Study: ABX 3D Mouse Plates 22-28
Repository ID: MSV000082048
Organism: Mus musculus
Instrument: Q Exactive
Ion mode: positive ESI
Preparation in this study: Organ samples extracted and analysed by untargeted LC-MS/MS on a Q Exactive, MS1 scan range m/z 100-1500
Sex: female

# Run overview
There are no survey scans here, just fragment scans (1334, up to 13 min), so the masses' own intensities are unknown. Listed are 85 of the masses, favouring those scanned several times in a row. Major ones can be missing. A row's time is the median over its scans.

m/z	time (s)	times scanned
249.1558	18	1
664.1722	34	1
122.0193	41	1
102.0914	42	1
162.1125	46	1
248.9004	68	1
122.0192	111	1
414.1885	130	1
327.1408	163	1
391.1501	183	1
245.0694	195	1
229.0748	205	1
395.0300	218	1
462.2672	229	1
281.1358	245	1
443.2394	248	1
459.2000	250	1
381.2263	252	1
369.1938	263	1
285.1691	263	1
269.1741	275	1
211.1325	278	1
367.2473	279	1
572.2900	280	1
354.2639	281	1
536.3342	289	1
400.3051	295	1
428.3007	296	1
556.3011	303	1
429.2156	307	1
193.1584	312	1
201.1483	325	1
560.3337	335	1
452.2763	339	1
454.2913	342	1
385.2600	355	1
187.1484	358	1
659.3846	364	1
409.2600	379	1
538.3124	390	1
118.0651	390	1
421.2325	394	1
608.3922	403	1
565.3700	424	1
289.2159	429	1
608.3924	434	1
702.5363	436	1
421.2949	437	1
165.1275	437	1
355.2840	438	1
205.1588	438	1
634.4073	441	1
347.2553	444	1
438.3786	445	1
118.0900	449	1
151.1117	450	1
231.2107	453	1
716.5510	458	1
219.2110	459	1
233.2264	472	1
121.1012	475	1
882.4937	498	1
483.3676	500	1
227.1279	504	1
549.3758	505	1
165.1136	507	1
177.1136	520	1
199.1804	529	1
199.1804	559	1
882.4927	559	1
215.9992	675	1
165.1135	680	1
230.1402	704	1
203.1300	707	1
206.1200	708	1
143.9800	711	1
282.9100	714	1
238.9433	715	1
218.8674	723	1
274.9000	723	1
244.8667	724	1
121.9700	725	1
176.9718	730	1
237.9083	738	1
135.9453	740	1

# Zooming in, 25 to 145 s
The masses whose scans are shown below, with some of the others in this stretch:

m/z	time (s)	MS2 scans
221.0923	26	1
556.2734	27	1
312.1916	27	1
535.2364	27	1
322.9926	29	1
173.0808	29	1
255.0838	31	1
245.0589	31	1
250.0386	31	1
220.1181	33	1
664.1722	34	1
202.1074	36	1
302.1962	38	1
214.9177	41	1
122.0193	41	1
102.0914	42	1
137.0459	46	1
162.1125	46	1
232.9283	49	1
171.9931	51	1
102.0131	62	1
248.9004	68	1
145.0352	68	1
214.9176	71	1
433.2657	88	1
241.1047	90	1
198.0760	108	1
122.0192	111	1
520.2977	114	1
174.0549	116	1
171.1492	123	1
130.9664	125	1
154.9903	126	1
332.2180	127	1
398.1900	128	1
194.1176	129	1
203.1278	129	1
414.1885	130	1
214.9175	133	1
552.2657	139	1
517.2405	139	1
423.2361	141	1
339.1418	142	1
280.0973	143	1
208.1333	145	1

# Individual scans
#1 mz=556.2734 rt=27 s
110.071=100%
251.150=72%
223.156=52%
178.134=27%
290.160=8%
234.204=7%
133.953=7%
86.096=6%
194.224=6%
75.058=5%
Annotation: Composition C23H38N7O9+; not identified further. (p = 0.99). Likely class: Polypeptides.
Assigned peaks:
  251.150 C12H19N4O2+
  234.204 C8H24N7O+
  223.156 C11H19N4O+
  178.134 C10H16N3+
  110.071 C5H8N3+
  86.096 C5H12N+

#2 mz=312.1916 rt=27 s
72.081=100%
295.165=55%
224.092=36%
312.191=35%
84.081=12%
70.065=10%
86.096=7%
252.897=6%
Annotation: C15H26N3O4+; most likely C15H25N3O4 as [M+H]+. No structure assigned. (p = 0.78).
Assigned peaks:
  312.191 precursor
  295.165 C15H23N2O4+
  224.092 C11H14NO4+
  86.096 C5H12N+
  84.081 C5H10N+
  72.081 C4H10N+
  70.065 C4H8N+

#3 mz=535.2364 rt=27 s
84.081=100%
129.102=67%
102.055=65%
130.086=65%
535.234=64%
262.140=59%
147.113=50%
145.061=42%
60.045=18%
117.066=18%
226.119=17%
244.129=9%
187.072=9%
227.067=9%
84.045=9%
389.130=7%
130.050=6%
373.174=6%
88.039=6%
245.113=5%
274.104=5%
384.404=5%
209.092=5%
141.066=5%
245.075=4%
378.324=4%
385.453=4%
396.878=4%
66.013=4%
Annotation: C20H35N6O11+; most likely C20H34N6O11 as [M+H]+. No structure assigned. (p = 0.99). Likely class: Polypeptides.
Candidates for C20H34N6O11 [M+H]+, with the chance of each:
  0.16 NCCCCC(NC(=O)C(CC(=O)O)NC(=O)C(CCC(=O)O)NC(=O)CNC(=O)C(N)CO)C(=O)O (in silico)
  0.84 something else
Assigned peaks:
  535.234 precursor
  389.130 C14H21N4O9+
  274.104 C10H16N3O6+
  262.140 C10H20N3O5+
  245.113 C10H17N2O5+
  244.129 C10H18N3O4+
  226.119 C10H16N3O3+
  209.092 C10H13N2O3+
  187.072 C7H11N2O4+
  147.113 C6H15N2O2+
  145.061 C5H9N2O3+
  141.066 C6H9N2O2+
  130.086 C6H12NO2+
  130.050 C5H8NO3+
  129.102 C6H13N2O+
  117.066 C4H9N2O2+
  102.055 C4H8NO2+
  88.039 C3H6NO2+
  84.081 C5H10N+
  84.045 C4H6NO+
  60.045 C2H6NO+

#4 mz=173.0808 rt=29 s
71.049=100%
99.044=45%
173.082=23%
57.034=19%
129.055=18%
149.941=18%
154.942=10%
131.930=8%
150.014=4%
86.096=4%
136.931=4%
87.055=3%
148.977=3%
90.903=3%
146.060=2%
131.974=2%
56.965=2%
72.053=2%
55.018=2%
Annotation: Composition C8H13O4+; not identified further. (p = 0.99).
Candidates for C8H14O5 [M+H-H2O]+, with the chance of each:
  0.22 2,3-dihydroxypropyl 5-oxopentanoate, O=CCCCC(=O)OCC(O)CO
  0.03 1,3-dihydroxypropan-2-yl 4-oxopentanoate, CC(=O)CCC(=O)OC(CO)CO
  0.75 something else
Assigned peaks:
  173.082 precursor
  129.055 C6H9O3+
  99.044 C5H7O2+
  71.049 C4H7O+
  57.034 C3H5O+

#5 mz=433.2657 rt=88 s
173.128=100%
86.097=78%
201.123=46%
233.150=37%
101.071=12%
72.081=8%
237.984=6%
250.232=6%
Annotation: C19H37N4O7+; most likely C19H36N4O7 as [M+H]+. No structure assigned. (p = 0.98).
Candidates for C19H36N4O7 [M+H]+, with the chance of each:
  0.08 CC(C)CC(NC(=O)C(NC(=O)C(N)C(C)O)C(C)C)C(=O)NC(C(=O)O)C(C)O (in silico)
  0.03 CCC(C)C(NC(=O)C(NC(=O)C(N)C(C)O)C(C)C)C(=O)NC(C(=O)O)C(C)O (in silico)
  0.89 something else
Assigned peaks:
  233.150 C10H21N2O4+
  201.123 C9H17N2O3+
  173.128 C8H17N2O2+
  101.071 C4H9N2O+
  86.097 C5H12N+
  72.081 C4H10N+

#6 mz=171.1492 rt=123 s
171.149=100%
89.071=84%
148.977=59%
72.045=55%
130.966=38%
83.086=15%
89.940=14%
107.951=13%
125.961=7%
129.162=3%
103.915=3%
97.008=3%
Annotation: Tentatively 3-Cyclohexyl-1,1-dimethylurea, CN(C)C(=O)NC1CCCCC1 (C9H18N2O, [M+H]+). (p = 0.60).
Candidates for C9H18N2O [M+H]+, with the chance of each:
  0.60 3-Cyclohexyl-1,1-dimethylurea, CN(C)C(=O)NC1CCCCC1
  0.40 something else
Assigned peaks:
  171.149 precursor
  89.071 C3H9N2O+
  83.086 C6H11+
  72.045 C3H6NO+

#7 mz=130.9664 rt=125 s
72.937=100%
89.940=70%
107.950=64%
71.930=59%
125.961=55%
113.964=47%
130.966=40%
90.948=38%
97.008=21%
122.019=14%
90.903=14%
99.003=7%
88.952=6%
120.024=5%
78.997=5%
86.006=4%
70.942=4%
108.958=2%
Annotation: Probably not a sample metabolite as such: iron adduct ion, FeC2H5NO2+. (p = 0.97)

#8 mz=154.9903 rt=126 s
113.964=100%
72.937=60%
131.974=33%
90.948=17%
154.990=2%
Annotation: Likely inorganic or metal-containing ion. (p = 0.80)

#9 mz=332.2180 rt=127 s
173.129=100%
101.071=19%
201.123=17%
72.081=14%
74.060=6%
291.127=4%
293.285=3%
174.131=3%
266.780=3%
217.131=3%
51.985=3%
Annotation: C15H30N3O5+; most likely C15H29N3O5 as [M+H]+. No structure assigned. (p = 0.98). Likely class: Carboxylic acids and derivatives.
Candidates for C15H29N3O5 [M+H]+, with the chance of each:
  0.21 Thr-Val-Leu, CC(C)CC(NC(=O)C(NC(=O)C(N)C(C)O)C(C)C)C(=O)O
  0.09 Thr-Val-Ile, CCC(C)C(NC(=O)C(NC(=O)C(N)C(C)O)C(C)C)C(=O)O
  0.70 something else
Assigned peaks:
  201.123 C9H17N2O3+
  173.129 C8H17N2O2+
  101.071 C4H9N2O+
  74.060 C3H8NO+
  72.081 C4H10N+

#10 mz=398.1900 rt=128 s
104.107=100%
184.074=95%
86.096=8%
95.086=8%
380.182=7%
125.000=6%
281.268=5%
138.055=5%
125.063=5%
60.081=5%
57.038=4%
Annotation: Ranked ion formulas (unconfirmed): C16H29N3NaO7+, score 0.25. Small ions: 104.107 C5H14NO+, 95.086 C7H11+, 86.096 C5H12N+.

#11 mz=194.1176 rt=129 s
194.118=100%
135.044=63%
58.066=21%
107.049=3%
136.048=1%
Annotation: Tentatively (4-carboxyphenyl)methyl-trimethylazanium, C[N+](C)(C)Cc1ccc(C(=O)O)cc1 (C11H16NO2, [M]+). (p = 0.58).
Candidates for C11H16NO2 [M]+, with the chance of each:
  0.58 (4-carboxyphenyl)methyl-trimethylazanium, C[N+](C)(C)Cc1ccc(C(=O)O)cc1
  0.06 (3-carboxyphenyl)methyl-trimethylazanium, C[N+](C)(C)Cc1cccc(C(=O)O)c1
  0.36 something else
Assigned peaks:
  194.118 precursor
  135.044 C8H7O2+
  107.049 C7H7O+
  58.066 C3H8N+

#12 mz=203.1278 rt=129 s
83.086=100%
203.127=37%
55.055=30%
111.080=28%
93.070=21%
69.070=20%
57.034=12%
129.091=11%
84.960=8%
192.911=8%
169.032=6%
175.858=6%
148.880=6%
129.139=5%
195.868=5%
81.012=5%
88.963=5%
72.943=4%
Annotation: Composition C10H19O4+; not identified further. (p = 1.00).
Candidates, with the chance of each:
  0.11 O=C(CCCCCCO)OCC(O)CO as [M+H-H2O]+ (in silico)
  0.04 2,3-dihydroxypropyl hept-4-enoate, CCC=CCCC(=O)OCC(O)CO as [M+H]+
  0.85 something else
Assigned peaks:
  203.127 precursor
  129.091 C7H13O2+
  111.080 C7H11O+
  93.070 C7H9+
  83.086 C6H11+
  69.070 C5H9+
  57.034 C3H5O+
  55.055 C4H7+

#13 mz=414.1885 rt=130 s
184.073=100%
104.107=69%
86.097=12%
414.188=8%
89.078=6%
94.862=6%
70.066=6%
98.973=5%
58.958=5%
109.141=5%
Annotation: Tentatively the lipid LPC 8:1;O2 (C16H32NO9P, [M+H]+). (p = 0.66).
Assigned peaks:
  414.188 precursor
  184.073 C5H15NO4P+
  104.107 C5H14NO+
  86.097 C5H12N+
  70.066 C4H8N+

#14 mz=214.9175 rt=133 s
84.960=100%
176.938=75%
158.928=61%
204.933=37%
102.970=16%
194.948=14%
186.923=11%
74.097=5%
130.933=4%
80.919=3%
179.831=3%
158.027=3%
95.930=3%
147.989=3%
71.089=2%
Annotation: Likely inorganic or metal-containing ion. (p = 0.80)

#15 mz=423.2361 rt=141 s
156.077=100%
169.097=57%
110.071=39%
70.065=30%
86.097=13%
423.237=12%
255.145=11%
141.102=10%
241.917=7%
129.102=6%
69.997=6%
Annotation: C19H31N6O5+; most likely C19H30N6O5 as [M+H]+. No structure assigned. (p = 0.87). Likely class: Polypeptides.
Candidates for C19H30N6O5 [M+H]+, with the chance of each:
  0.13 CC(NC(=O)C1CCCN1)C(=O)NC(C(=O)NC(Cc1cnc[nH]1)C(=O)O)C(C)C (in silico)
  0.08 CC(N)C(=O)N1CCCC1C(=O)NC(C(=O)NC(Cc1cnc[nH]1)C(=O)O)C(C)C (in silico)
  0.79 something else
Assigned peaks:
  423.237 precursor
  255.145 C11H19N4O3+
  169.097 C8H13N2O2+
  156.077 C6H10N3O2+
  141.102 C7H13N2O+
  129.102 C6H13N2O+
  110.071 C5H8N3+
  86.097 C5H12N+
  70.065 C4H8N+

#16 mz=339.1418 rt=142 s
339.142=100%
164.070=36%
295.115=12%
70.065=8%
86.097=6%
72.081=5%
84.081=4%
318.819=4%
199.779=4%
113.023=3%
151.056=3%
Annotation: Small ions: 113.023 C5H5O3+, 86.097 C5H12N+, 84.081 C5H10N+, 72.081 C4H10N+, 70.065 C4H8N+.

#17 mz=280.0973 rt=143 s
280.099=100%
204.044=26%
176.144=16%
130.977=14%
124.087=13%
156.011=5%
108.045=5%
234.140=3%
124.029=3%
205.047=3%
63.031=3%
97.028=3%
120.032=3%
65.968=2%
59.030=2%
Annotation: Tentative composition C12H19NNaO3S+.

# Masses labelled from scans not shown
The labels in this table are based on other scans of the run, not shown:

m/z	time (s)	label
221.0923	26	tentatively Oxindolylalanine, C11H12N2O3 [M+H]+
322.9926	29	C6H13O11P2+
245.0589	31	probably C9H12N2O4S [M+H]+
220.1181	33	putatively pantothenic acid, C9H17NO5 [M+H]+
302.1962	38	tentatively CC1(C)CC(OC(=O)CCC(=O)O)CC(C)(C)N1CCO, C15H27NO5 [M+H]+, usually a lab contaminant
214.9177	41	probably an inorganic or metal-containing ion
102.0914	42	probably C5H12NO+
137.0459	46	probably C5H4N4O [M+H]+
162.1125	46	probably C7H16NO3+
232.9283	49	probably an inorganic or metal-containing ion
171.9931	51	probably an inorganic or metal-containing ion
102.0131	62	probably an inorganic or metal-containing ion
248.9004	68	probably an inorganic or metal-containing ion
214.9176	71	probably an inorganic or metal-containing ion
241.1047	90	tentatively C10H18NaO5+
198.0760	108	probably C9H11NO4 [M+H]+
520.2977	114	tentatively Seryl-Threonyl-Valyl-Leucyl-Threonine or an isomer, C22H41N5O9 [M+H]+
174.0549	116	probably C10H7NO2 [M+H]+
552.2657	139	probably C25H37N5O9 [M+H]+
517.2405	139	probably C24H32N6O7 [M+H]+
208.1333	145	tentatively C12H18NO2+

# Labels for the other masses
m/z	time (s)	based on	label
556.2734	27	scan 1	C23H38N7O9+
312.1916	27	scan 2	probably C15H25N3O4 [M+H]+
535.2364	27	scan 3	probably C20H34N6O11 [M+H]+
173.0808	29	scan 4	C8H13O4+
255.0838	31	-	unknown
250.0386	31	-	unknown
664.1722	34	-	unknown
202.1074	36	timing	probably [M+H-H2O]+ of the molecule that gives 220.1181 (putatively pantothenic acid)
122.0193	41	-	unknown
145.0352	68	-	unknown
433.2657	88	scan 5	probably C19H36N4O7 [M+H]+
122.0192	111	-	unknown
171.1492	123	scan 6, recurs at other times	tentatively 3-Cyclohexyl-1,1-dimethylurea, C9H18N2O [M+H]+ (perhaps background, or a peak's tail)
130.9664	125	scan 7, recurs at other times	probably an iron adduct ion (perhaps background, or a peak's tail)
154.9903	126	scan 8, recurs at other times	probably an inorganic or metal-containing ion (perhaps background, or a peak's tail)
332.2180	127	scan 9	probably C15H29N3O5 [M+H]+
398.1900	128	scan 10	unknown
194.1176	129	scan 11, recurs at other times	tentatively (4-carboxyphenyl)methyl-trimethylazanium, C11H16NO2 [M]+, usually a lab contaminant (perhaps background, or a peak's tail)
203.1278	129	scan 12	C10H19O4+
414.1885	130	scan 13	tentatively LPC 8:1;O2, C16H32NO9P [M+H]+
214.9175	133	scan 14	probably an inorganic or metal-containing ion
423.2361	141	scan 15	probably C19H30N6O5 [M+H]+
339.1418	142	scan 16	unknown
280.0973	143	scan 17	tentatively C12H19NNaO3S+

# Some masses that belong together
- At 33 s, 2 masses probably come from one molecule, putatively pantothenic acid (C9H17NO5): 220.1181 [M+H]+ and 202.1074 [M+H-H2O]+.